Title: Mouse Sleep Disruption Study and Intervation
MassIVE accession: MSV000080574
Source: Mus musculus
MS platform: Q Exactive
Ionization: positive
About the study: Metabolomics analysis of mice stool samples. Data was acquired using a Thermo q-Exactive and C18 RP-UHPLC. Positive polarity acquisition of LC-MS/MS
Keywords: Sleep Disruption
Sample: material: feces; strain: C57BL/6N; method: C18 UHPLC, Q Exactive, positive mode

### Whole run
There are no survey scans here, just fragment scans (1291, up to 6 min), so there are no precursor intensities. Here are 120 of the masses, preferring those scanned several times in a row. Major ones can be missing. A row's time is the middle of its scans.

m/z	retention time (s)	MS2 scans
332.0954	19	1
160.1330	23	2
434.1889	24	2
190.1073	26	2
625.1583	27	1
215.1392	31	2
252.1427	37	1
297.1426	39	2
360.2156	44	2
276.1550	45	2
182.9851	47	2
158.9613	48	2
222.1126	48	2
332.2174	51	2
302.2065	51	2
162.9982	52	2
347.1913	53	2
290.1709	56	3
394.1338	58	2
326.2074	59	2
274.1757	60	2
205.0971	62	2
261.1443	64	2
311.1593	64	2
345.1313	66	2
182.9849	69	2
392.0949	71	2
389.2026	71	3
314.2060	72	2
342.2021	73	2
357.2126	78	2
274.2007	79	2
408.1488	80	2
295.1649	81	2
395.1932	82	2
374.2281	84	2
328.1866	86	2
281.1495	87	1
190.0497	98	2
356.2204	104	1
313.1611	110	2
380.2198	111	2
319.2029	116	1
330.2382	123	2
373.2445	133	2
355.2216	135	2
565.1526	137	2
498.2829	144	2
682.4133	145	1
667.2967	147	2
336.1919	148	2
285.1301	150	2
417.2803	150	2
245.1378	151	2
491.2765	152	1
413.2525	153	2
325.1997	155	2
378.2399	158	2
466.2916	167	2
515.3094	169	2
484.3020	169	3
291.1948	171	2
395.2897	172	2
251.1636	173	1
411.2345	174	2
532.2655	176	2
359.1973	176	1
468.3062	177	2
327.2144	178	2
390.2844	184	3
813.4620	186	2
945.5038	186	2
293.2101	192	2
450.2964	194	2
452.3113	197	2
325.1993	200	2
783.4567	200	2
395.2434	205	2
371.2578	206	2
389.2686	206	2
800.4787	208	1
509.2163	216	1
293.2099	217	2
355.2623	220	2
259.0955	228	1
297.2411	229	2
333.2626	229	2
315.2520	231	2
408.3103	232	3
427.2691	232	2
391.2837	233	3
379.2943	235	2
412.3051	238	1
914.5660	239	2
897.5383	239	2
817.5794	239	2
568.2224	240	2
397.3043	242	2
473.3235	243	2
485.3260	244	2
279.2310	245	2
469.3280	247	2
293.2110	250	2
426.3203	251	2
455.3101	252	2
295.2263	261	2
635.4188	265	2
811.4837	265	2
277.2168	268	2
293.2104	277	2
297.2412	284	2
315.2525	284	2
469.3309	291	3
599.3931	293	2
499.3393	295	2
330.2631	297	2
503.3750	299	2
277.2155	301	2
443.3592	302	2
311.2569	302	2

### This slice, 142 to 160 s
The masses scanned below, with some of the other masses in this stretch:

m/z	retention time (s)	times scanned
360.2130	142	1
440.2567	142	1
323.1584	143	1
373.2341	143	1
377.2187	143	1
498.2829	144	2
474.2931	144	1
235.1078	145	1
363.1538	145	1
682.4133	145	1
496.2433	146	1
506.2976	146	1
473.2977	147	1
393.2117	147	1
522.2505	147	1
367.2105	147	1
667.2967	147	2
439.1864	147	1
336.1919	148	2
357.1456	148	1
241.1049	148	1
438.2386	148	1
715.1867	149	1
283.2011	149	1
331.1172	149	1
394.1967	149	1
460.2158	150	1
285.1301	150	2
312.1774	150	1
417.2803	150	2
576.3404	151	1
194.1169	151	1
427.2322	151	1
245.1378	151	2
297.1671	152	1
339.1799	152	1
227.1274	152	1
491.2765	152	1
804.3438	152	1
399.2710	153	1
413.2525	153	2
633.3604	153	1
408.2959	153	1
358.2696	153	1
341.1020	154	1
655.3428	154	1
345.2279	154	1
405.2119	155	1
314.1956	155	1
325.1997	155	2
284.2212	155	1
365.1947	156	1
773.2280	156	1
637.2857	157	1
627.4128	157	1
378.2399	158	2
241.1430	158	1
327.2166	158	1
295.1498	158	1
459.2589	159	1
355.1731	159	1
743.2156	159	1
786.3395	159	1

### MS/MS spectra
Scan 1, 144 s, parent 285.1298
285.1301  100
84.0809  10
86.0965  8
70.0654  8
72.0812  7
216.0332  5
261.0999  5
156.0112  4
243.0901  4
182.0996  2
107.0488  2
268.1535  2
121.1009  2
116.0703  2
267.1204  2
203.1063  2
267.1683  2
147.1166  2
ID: Precursor loses H2O to 267.1204. Fragments with one fitting formula: 147.1166 C11H15+, 116.0703 C5H10NO2+, 84.0809 C5H10N+, 72.0812 C4H10N+, 70.0654 C4H8N+. Possible markers: 84.0809 (lysine or pipecolate immonium), 70.0654 (proline immonium). No formula scored well. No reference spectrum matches.

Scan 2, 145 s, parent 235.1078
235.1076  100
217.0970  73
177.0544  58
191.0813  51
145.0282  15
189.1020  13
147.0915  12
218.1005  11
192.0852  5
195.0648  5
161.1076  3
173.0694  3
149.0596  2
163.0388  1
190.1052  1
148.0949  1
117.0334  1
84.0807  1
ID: Tentatively 4-(2-hydroxyethyl)-6,7-dimethyl-1H-quinoxaline-2,3-dione, Cc1cc2[nH]c(=O)c(=O)n(CCO)c2cc1C (C12H14N2O3, [M+H]+). (p = 0.60).
Structure candidates for C12H14N2O3 [M+H]+, most likely first:
- 4-(2-hydroxyethyl)-6,7-dimethyl-1H-quinoxaline-2,3-dione, Cc1cc2[nH]c(=O)c(=O)n(CCO)c2cc1C (60%)
- 6-methyl-4-morpholin-4-yl-1H-furo[3,4-c]pyridin-3-one, Cc1cc2c(c(N3CCOCC3)n1)C(=O)OC2 (6%)
- none of these (34%)
Peak assignments:
- 145.0282 = C9H5O2+ (C3H10N2O lost)
- 147.0915 = C9H11N2+ (C3H4O3 lost)
- 177.0544 = C10H9O3+ (C2H6N2 lost)
- 189.1020 = C11H13N2O+ (CH2O2 lost)
- 191.0813 = C10H11N2O2+ (C2H4O lost)
- 217.0970 = C12H13N2O2+ (H2O lost)
- 235.1076 = C12H15N2O3+ precursor

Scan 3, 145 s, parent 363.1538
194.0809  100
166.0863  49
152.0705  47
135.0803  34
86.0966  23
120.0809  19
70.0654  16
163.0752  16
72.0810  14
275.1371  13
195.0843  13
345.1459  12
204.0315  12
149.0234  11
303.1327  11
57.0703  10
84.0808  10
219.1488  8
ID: C18H23N2O6+; most likely C18H22N2O6 as [M+H]+. No structure assigned. This scan alone may not settle the call. (p = 0.89).
Peak assignments:
- 57.0703 = C4H9+
- 70.0654 = C4H8N+
- 72.0810 = C4H10N+
- 84.0808 = C5H10N+
- 86.0966 = C5H12N+
- 120.0809 = C8H10N+
- 135.0803 = C9H11O+
- 149.0234 = C8H5O3+
- 152.0705 = C8H10NO2+
- 163.0752 = C10H11O2+
- 166.0863 = C9H12NO2+
- 194.0809 = C10H12NO3+
- 219.1488 = C13H19N2O+
- 303.1327 = C16H19N2O4+ (C2H4O2 lost)
- 345.1459 = C18H21N2O5+ (H2O lost)

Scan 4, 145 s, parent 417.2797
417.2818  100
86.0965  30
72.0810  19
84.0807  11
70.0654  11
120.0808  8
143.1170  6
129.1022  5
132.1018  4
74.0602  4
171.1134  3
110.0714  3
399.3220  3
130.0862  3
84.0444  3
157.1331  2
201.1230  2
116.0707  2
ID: Fragments with one fitting formula: 120.0808 C8H10N+, 116.0707 C5H10NO2+, 86.0965 C5H12N+, 84.0807 C5H10N+, 84.0444 C4H6NO+, 74.0602 C3H8NO+, 72.0810 C4H10N+, 70.0654 C4H8N+. Possible markers: 120.0808 (phenylalanine immonium), 86.0965 (leucine or isoleucine immonium), 84.0807 (lysine or pipecolate immonium). No formula scored well. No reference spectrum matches.

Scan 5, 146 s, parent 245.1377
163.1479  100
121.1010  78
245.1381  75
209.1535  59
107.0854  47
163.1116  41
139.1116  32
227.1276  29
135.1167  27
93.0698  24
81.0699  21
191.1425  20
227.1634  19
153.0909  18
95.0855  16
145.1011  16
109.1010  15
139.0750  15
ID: Precursor loses H2O to 227.1276. Fragments with one fitting formula: 145.1011 C11H13+, 135.1167 C10H15+, 109.1010 C8H13+, 107.0854 C8H11+, 95.0855 C7H11+, 93.0698 C7H9+, 81.0699 C6H9+. No formula scored well. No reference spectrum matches.

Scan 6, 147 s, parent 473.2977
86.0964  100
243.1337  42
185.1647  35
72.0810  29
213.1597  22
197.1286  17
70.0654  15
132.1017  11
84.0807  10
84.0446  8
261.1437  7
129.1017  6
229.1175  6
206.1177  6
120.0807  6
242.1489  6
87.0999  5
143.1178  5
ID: C22H41N4O7+; most likely C22H40N4O7 as [M+H]+. No structure assigned. (p = 0.71).
Peak assignments:
- 70.0654 = C4H8N+
- 72.0810 = C4H10N+
- 84.0446 = C4H6NO+
- 84.0807 = C5H10N+
- 86.0964 = C5H12N+
- 120.0807 = C8H10N+
- 129.1017 = C6H13N2O+
- 132.1017 = C6H14NO2+
- 143.1178 = C7H15N2O+
- 185.1647 = C10H21N2O+
- 197.1286 = C10H17N2O2+
- 206.1177 = C12H16NO2+
- 213.1597 = C11H21N2O2+
- 229.1175 = C10H17N2O4+
- 242.1489 = C11H20N3O3+
- 243.1337 = C11H19N2O4+
- 261.1437 = C11H21N2O5+

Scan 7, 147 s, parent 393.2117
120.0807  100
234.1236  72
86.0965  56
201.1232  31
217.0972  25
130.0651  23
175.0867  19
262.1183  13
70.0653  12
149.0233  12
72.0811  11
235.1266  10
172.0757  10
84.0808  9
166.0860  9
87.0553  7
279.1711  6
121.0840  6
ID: [M+H]+ of C19H28N4O5; a weak lead is Asn-Phe-Leu, CC(C)CC(NC(=O)C(Cc1ccccc1)NC(=O)C(N)CC(N)=O)C(=O)O or something close to it. (p = 0.53). Class: Polypeptides.
Structure candidates for C19H28N4O5 [M+H]+, most likely first:
- Asn-Phe-Leu, CC(C)CC(NC(=O)C(Cc1ccccc1)NC(=O)C(N)CC(N)=O)C(=O)O (32%)
- Asn-Phe-Ile, CCC(C)C(NC(=O)C(Cc1ccccc1)NC(=O)C(N)CC(N)=O)C(=O)O (9%)
- none of these (59%)
Peak assignments:
- 70.0653 = C4H8N+
- 72.0811 = C4H10N+
- 84.0808 = C5H10N+
- 86.0965 = C5H12N+
- 87.0553 = C3H7N2O+
- 120.0807 = C8H10N+
- 130.0651 = C9H8N+
- 149.0233 = C8H5O3+
- 166.0860 = C9H12NO2+
- 172.0757 = C11H10NO+
- 175.0867 = C10H11N2O+
- 201.1232 = C9H17N2O3+
- 217.0972 = C12H13N2O2+
- 234.1236 = C12H16N3O2+
- 262.1183 = C13H16N3O3+
- 279.1711 = C15H23N2O3+

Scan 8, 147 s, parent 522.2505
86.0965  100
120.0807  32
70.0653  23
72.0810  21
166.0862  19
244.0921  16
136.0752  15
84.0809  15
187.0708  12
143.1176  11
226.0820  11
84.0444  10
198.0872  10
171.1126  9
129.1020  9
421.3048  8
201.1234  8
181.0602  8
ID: Fragments with one fitting formula: 120.0807 C8H10N+, 86.0965 C5H12N+, 84.0809 C5H10N+, 84.0444 C4H6NO+, 72.0810 C4H10N+, 70.0653 C4H8N+. Possible markers: 120.0807 (phenylalanine immonium), 86.0965 (leucine or isoleucine immonium), 70.0653 (proline immonium). No formula scored well. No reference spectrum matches.

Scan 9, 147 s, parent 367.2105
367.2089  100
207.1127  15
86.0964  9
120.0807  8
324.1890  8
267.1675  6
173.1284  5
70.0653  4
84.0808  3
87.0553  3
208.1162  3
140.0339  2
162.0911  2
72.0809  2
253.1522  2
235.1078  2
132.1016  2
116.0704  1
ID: Fragments with one fitting formula: 140.0339 C6H6NO3+, 120.0807 C8H10N+, 116.0704 C5H10NO2+, 87.0553 C3H7N2O+, 86.0964 C5H12N+, 84.0808 C5H10N+, 72.0809 C4H10N+, 70.0653 C4H8N+. Possible markers: 120.0807 (phenylalanine immonium), 86.0964 (leucine or isoleucine immonium), 84.0808 (lysine or pipecolate immonium). No formula scored well. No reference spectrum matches.

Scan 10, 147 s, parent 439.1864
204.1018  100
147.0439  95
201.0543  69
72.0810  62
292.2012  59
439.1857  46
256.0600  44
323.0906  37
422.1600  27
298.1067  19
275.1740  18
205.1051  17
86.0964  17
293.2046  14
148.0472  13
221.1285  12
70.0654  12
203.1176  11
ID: C24H27N2O6+; most likely C24H26N2O6 as [M+H]+. No structure assigned. This scan alone may not settle the call. (p = 0.77).
Peak assignments:
- 70.0654 = C4H8N+
- 72.0810 = C4H10N+
- 86.0964 = C5H12N+
- 147.0439 = C9H7O2+
- 201.0543 = C12H9O3+
- 203.1176 = C12H15N2O+
- 204.1018 = C12H14NO2+
- 221.1285 = C12H17N2O2+
- 256.0600 = C14H10NO4+
- 275.1740 = C16H23N2O2+
- 298.1067 = C17H16NO4+
- 323.0906 = C19H15O5+
- 422.1600 = C24H24NO6+ (NH3 lost)
- 439.1857 = C24H27N2O6+ precursor

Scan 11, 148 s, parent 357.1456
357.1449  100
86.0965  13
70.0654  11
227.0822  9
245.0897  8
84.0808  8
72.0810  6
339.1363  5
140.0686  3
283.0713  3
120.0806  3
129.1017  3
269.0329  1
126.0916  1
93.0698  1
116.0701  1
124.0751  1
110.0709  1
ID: Precursor loses H2O to 339.1363. Fragments with one fitting formula: 126.0916 C7H12NO+, 120.0806 C8H10N+, 116.0701 C5H10NO2+, 110.0709 C5H8N3+, 93.0698 C7H9+, 86.0965 C5H12N+, 84.0808 C5H10N+, 72.0810 C4H10N+, 70.0654 C4H8N+. Possible markers: 120.0806 (phenylalanine immonium), 86.0965 (leucine or isoleucine immonium), 84.0808 (lysine or pipecolate immonium). Ranked ion formulas (unconfirmed): C14H26N2NaO5S+, score 0.11. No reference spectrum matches.

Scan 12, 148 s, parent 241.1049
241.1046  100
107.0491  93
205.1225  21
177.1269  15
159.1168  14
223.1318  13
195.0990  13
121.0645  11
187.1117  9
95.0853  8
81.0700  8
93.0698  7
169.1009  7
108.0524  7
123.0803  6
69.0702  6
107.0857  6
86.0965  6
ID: C10H18NaO5+; most likely C10H18O5 as [M+Na]+. No structure assigned. This ion alone may not settle the call. (p = 0.82).
Peak assignments:
- 69.0702 = C5H9+
- 81.0700 = C6H9+
- 93.0698 = C7H9+
- 95.0853 = C7H11+
- 107.0491 = C7H7O+
- 107.0857 = C8H11+
- 121.0645 = C8H9O+
- 123.0803 = C8H11O+
- 195.0990 = C9H16NaO3+ (CH2O2 lost)
- 241.1046 = C10H18NaO5+ precursor

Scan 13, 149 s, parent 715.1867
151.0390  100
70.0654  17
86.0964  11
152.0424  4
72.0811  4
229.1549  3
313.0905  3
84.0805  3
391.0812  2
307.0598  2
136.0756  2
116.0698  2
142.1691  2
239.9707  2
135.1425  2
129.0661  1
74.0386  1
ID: Fragments with one fitting formula: 86.0964 C5H12N+, 70.0654 C4H8N+. Possible markers: 70.0654 (proline immonium). No formula scored well. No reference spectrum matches.

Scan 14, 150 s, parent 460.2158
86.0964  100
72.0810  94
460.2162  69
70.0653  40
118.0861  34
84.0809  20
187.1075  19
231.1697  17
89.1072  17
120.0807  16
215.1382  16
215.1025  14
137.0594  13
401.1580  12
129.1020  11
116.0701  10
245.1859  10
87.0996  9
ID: Ion formula probably C21H34NO10+. This scan alone may not settle the call. (p = 0.63).
Peak assignments:
- 137.0594 = C8H9O2+
- 460.2162 = C21H34NO10+ precursor

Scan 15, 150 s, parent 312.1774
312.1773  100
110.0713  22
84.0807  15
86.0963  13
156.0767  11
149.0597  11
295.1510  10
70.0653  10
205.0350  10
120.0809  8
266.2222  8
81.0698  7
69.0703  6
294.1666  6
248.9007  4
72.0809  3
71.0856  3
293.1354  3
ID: Ion formula probably C14H27NNaO5+. (p = 0.53).
Peak assignments:
- 69.0703 = C5H9+
- 70.0653 = C4H8N+
- 71.0856 = C5H11+
- 72.0809 = C4H10N+
- 81.0698 = C6H9+
- 84.0807 = C5H10N+
- 86.0963 = C5H12N+
- 120.0809 = C8H10N+
- 149.0597 = C9H9O2+
- 294.1666 = C14H25NNaO4+ (H2O lost)
- 295.1510 = C14H24NaO5+ (NH3 lost)
- 312.1773 = C14H27NNaO5+ precursor

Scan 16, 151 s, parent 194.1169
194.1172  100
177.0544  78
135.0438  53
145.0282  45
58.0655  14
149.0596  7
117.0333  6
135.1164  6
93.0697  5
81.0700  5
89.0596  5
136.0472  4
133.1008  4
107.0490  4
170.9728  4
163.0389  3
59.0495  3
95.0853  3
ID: Ion formula probably C11H16NO2+.

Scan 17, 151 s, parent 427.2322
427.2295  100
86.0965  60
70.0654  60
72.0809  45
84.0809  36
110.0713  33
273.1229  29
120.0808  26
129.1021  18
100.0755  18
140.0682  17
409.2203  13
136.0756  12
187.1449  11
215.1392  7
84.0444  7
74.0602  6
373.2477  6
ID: Precursor loses H2O to 409.2203. Fragments with one fitting formula: 120.0808 C8H10N+, 86.0965 C5H12N+, 84.0809 C5H10N+, 84.0444 C4H6NO+, 74.0602 C3H8NO+, 72.0809 C4H10N+, 70.0654 C4H8N+. Possible markers: 120.0808 (phenylalanine immonium), 86.0965 (leucine or isoleucine immonium), 84.0809 (lysine or pipecolate immonium). No formula scored well. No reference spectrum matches.

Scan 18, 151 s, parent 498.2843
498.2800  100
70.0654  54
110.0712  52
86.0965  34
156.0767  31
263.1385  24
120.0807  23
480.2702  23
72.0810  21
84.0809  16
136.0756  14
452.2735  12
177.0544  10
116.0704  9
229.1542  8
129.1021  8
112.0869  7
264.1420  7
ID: Fragments with one fitting formula: 120.0807 C8H10N+, 116.0704 C5H10NO2+, 86.0965 C5H12N+, 84.0809 C5H10N+, 72.0810 C4H10N+, 70.0654 C4H8N+. Possible markers: 120.0807 (phenylalanine immonium), 86.0965 (leucine or isoleucine immonium), 84.0809 (lysine or pipecolate immonium). No formula scored well. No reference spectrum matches.

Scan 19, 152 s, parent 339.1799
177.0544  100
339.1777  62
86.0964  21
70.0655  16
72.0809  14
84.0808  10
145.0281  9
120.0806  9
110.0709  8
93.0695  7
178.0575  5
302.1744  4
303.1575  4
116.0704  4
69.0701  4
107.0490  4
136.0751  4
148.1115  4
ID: Fragments with one fitting formula: 120.0806 C8H10N+, 110.0709 C5H8N3+, 93.0695 C7H9+, 86.0964 C5H12N+, 84.0808 C5H10N+, 72.0809 C4H10N+, 70.0655 C4H8N+. Possible markers: 86.0964 (leucine or isoleucine immonium), 70.0655 (proline immonium). No formula scored well. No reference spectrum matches.

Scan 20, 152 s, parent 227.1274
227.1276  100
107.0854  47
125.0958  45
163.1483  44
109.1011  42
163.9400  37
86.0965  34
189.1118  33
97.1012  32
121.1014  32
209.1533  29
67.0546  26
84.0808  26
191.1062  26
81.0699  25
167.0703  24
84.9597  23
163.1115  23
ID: Precursor loses 2 H2O to 191.1062, CH2O2 + H2O to 163.1115, C6H10O4 to 81.0699. Fragments with one fitting formula: 109.1011 C8H13+, 107.0854 C8H11+, 97.1012 C7H13+, 86.0965 C5H12N+, 84.0808 C5H10N+, 81.0699 C6H9+, 67.0546 C5H7+. Possible markers: 86.0965 (leucine or isoleucine immonium), 84.0808 (lysine or pipecolate immonium). No formula scored well. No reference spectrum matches.

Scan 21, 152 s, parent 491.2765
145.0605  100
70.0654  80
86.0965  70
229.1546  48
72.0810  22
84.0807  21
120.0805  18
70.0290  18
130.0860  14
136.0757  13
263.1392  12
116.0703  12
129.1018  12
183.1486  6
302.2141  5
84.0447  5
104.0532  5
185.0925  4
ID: Fragments with one fitting formula: 145.0605 C5H9N2O3+, 120.0805 C8H10N+, 116.0703 C5H10NO2+, 86.0965 C5H12N+, 84.0807 C5H10N+, 72.0810 C4H10N+, 70.0654 C4H8N+, 70.0290 C3H4NO+. Possible markers: 120.0805 (phenylalanine immonium), 86.0965 (leucine or isoleucine immonium), 84.0807 (lysine or pipecolate immonium). No formula scored well. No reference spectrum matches.

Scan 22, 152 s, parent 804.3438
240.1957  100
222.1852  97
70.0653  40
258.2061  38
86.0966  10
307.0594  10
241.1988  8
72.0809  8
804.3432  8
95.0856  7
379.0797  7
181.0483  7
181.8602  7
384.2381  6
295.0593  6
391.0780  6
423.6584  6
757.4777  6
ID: Fragments with one fitting formula: 95.0856 C7H11+, 86.0966 C5H12N+, 72.0809 C4H10N+, 70.0653 C4H8N+. Possible markers: 70.0653 (proline immonium). No formula scored well. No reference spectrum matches.

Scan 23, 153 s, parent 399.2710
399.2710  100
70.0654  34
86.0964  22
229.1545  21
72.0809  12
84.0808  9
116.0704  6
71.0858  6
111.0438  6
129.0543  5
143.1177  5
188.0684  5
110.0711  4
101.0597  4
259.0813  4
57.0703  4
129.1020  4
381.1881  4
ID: Fragments with one fitting formula: 116.0704 C5H10NO2+, 86.0964 C5H12N+, 84.0808 C5H10N+, 72.0809 C4H10N+, 71.0858 C5H11+, 70.0654 C4H8N+, 57.0703 C4H9+. Possible markers: 86.0964 (leucine or isoleucine immonium), 84.0808 (lysine or pipecolate immonium), 70.0654 (proline immonium). No formula scored well. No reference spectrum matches.

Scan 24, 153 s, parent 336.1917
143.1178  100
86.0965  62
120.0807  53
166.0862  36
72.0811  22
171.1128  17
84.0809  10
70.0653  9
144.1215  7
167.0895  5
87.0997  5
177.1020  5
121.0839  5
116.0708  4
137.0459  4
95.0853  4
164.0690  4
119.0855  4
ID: [M+H]+ of C17H25N3O4; a weak lead is Gly-Leu-Phe, CC(C)CC(NC(=O)CN)C(=O)NC(Cc1ccccc1)C(=O)O or something close to it. (p = 0.51).
Structure candidates for C17H25N3O4 [M+H]+, most likely first:
- Gly-Leu-Phe, CC(C)CC(NC(=O)CN)C(=O)NC(Cc1ccccc1)C(=O)O (29%)
- Gly-Phe-Leu, CC(C)CC(NC(=O)C(Cc1ccccc1)NC(=O)CN)C(=O)O (5%)
- Gly-Phe-Ile, CCC(C)C(NC(=O)C(Cc1ccccc1)NC(=O)CN)C(=O)O (5%)
- Gly-Ile-Phe, CCC(C)C(NC(=O)CN)C(=O)NC(Cc1ccccc1)C(=O)O (5%)
- none of these (56%)
Peak assignments:
- 70.0653 = C4H8N+
- 72.0811 = C4H10N+
- 84.0809 = C5H10N+
- 86.0965 = C5H12N+
- 95.0853 = C7H11+
- 116.0708 = C5H10NO2+
- 120.0807 = C8H10N+
- 143.1178 = C7H15N2O+
- 166.0862 = C9H12NO2+
- 171.1128 = C8H15N2O2+
- 177.1020 = C10H13N2O+

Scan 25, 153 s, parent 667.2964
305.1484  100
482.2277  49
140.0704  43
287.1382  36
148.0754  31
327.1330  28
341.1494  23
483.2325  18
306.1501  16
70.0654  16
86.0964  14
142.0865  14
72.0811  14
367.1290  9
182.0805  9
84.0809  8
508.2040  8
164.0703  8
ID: C34H43N4O10+; most likely C34H42N4O10 as [M+H]+. No structure assigned. (p = 0.75).
Structure candidates for C34H42N4O10 [M+H]+, most likely first:
- COC(=O)C1C(=O)c2c([nH]c(CC3NC(=O)C(C)=C3CCO)c2C)C1c1[nH]c(CC2NC(=O)C(C(O)CO)=C2C)c(C)c1CCC(=O)O (in silico) (7%)
- Cc1c(C=O)[nH]c(Cc2[nH]c3c(c2C)C(=O)C(C(=O)O)C3c2[nH]c(CC3NC(=O)C(C(O)CO)C3C)c(C)c2CCC(=O)O)c1CCO (in silico) (3%)
- none of these (90%)
Peak assignments:
- 70.0654 = C4H8N+
- 72.0811 = C4H10N+
- 84.0809 = C5H10N+
- 86.0964 = C5H12N+
- 140.0704 = C7H10NO2+
- 142.0865 = C7H12NO2+
- 148.0754 = C9H10NO+
- 164.0703 = C9H10NO2+
- 182.0805 = C9H12NO3+
- 287.1382 = C16H19N2O3+
- 305.1484 = C16H21N2O4+
- 327.1330 = C18H19N2O4+
- 341.1494 = C19H21N2O4+
- 367.1290 = C20H19N2O5+
- 482.2277 = C26H32N3O6+

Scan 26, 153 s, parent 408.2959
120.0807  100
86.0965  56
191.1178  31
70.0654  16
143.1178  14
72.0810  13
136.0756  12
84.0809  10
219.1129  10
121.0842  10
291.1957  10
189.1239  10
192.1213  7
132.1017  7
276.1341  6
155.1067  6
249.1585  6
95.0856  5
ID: Fragments with one fitting formula: 155.1067 C9H15O2+, 120.0807 C8H10N+, 86.0965 C5H12N+, 84.0809 C5H10N+, 72.0810 C4H10N+, 70.0654 C4H8N+. Possible markers: 120.0807 (phenylalanine immonium), 86.0965 (leucine or isoleucine immonium), 70.0654 (proline immonium). No formula scored well. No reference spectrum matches.

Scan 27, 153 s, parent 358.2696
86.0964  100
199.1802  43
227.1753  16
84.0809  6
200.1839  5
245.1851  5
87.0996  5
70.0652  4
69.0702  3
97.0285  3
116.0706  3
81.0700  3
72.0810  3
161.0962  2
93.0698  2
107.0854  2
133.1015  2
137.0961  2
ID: C18H36N3O4+; most likely C18H35N3O4 as [M+H]+. No structure assigned. (p = 0.97).
Structure candidates for C18H35N3O4 [M+H]+, most likely first:
- Leu-leu-leu, CC(C)CC(N)C(=O)NC(CC(C)C)C(=O)NC(CC(C)C)C(=O)O (15%)
- Ile-Ile-Ile, CCC(C)C(N)C(=O)NC(C(=O)NC(C(=O)O)C(C)CC)C(C)CC (4%)
- none of these (81%)
Peak assignments:
- 84.0809 = C5H10N+
- 86.0964 = C5H12N+
- 199.1802 = C11H23N2O+
- 227.1753 = C12H23N2O2+
- 245.1851 = C12H25N2O3+

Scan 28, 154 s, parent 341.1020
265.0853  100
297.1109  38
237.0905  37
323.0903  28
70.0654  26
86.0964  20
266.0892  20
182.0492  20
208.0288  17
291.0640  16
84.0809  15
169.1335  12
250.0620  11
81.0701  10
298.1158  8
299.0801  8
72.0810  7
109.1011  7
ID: Precursor loses H2O to 323.0903. Fragments with one fitting formula: 109.1011 C8H13+, 86.0964 C5H12N+, 84.0809 C5H10N+, 81.0701 C6H9+, 72.0810 C4H10N+, 70.0654 C4H8N+. Possible markers: 86.0964 (leucine or isoleucine immonium), 70.0654 (proline immonium). No formula scored well. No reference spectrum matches.

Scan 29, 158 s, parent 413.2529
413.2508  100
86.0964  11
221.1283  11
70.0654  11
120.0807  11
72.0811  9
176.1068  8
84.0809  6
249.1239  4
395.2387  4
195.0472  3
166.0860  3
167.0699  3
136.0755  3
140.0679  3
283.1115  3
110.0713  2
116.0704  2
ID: Fragments with one fitting formula: 120.0807 C8H10N+, 116.0704 C5H10NO2+, 86.0964 C5H12N+, 84.0809 C5H10N+, 72.0811 C4H10N+, 70.0654 C4H8N+. Possible markers: 120.0807 (phenylalanine immonium), 86.0964 (leucine or isoleucine immonium), 84.0809 (lysine or pipecolate immonium). Ranked ion formulas (unconfirmed): C23H33N4O3+, score 0.09. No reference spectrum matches.

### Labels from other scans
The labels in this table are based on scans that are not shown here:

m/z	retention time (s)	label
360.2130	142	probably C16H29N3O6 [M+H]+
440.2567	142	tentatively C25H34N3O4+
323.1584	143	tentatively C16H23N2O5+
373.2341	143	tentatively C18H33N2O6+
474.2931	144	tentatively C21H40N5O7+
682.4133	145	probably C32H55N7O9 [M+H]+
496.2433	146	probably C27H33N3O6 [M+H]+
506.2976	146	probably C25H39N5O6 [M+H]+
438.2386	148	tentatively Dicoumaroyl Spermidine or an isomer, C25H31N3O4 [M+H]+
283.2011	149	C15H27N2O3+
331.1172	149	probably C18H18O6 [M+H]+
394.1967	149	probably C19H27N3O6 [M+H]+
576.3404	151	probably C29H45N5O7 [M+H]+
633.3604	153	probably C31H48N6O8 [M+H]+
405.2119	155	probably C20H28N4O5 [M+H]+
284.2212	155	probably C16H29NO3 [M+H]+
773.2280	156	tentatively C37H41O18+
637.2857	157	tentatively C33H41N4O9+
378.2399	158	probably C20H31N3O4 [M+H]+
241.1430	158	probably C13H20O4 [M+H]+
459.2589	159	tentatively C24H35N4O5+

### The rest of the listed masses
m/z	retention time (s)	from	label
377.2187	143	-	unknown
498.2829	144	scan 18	unknown
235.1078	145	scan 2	tentatively 4-(2-hydroxyethyl)-6,7-dimethyl-1H-quinoxaline-2,3-dione, C12H14N2O3 [M+H]+
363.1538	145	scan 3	probably C18H22N2O6 [M+H]+
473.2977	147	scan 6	probably C22H40N4O7 [M+H]+
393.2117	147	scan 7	tentatively Asn-Phe-Leu or an isomer, C19H28N4O5 [M+H]+
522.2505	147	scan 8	unknown
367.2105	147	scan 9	unknown
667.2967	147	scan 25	probably C34H42N4O10 [M+H]+
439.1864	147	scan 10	probably C24H26N2O6 [M+H]+
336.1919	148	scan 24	tentatively Gly-Leu-Phe or an isomer, C17H25N3O4 [M+H]+
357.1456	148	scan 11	unknown
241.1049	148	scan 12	probably C10H18O5 [M+Na]+
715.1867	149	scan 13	unknown
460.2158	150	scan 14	tentatively C21H34NO10+
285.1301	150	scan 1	unknown
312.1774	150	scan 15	tentatively C14H27NNaO5+
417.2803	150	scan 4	unknown
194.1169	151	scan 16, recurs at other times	tentatively C11H16NO2+ (perhaps background, or a peak's tail)
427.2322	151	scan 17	unknown
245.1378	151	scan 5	unknown
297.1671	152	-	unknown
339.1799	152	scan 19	unknown
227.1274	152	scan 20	unknown
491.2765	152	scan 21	unknown
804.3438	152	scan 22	unknown
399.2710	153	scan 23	unknown
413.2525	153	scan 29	unknown
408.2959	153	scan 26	unknown
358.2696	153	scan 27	probably C18H35N3O4 [M+H]+
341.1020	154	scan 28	unknown
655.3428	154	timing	probably [M+Na]+ of the molecule that gives 633.3604 (C31H48N6O8)
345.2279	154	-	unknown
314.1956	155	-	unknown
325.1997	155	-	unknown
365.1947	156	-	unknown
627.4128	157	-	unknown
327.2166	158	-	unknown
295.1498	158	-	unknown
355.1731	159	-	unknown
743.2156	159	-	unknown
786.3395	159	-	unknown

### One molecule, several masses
- At 153 s, 2 masses probably come from one molecule, C31H48N6O8: 633.3604 [M+H]+ and 655.3428 [M+Na]+.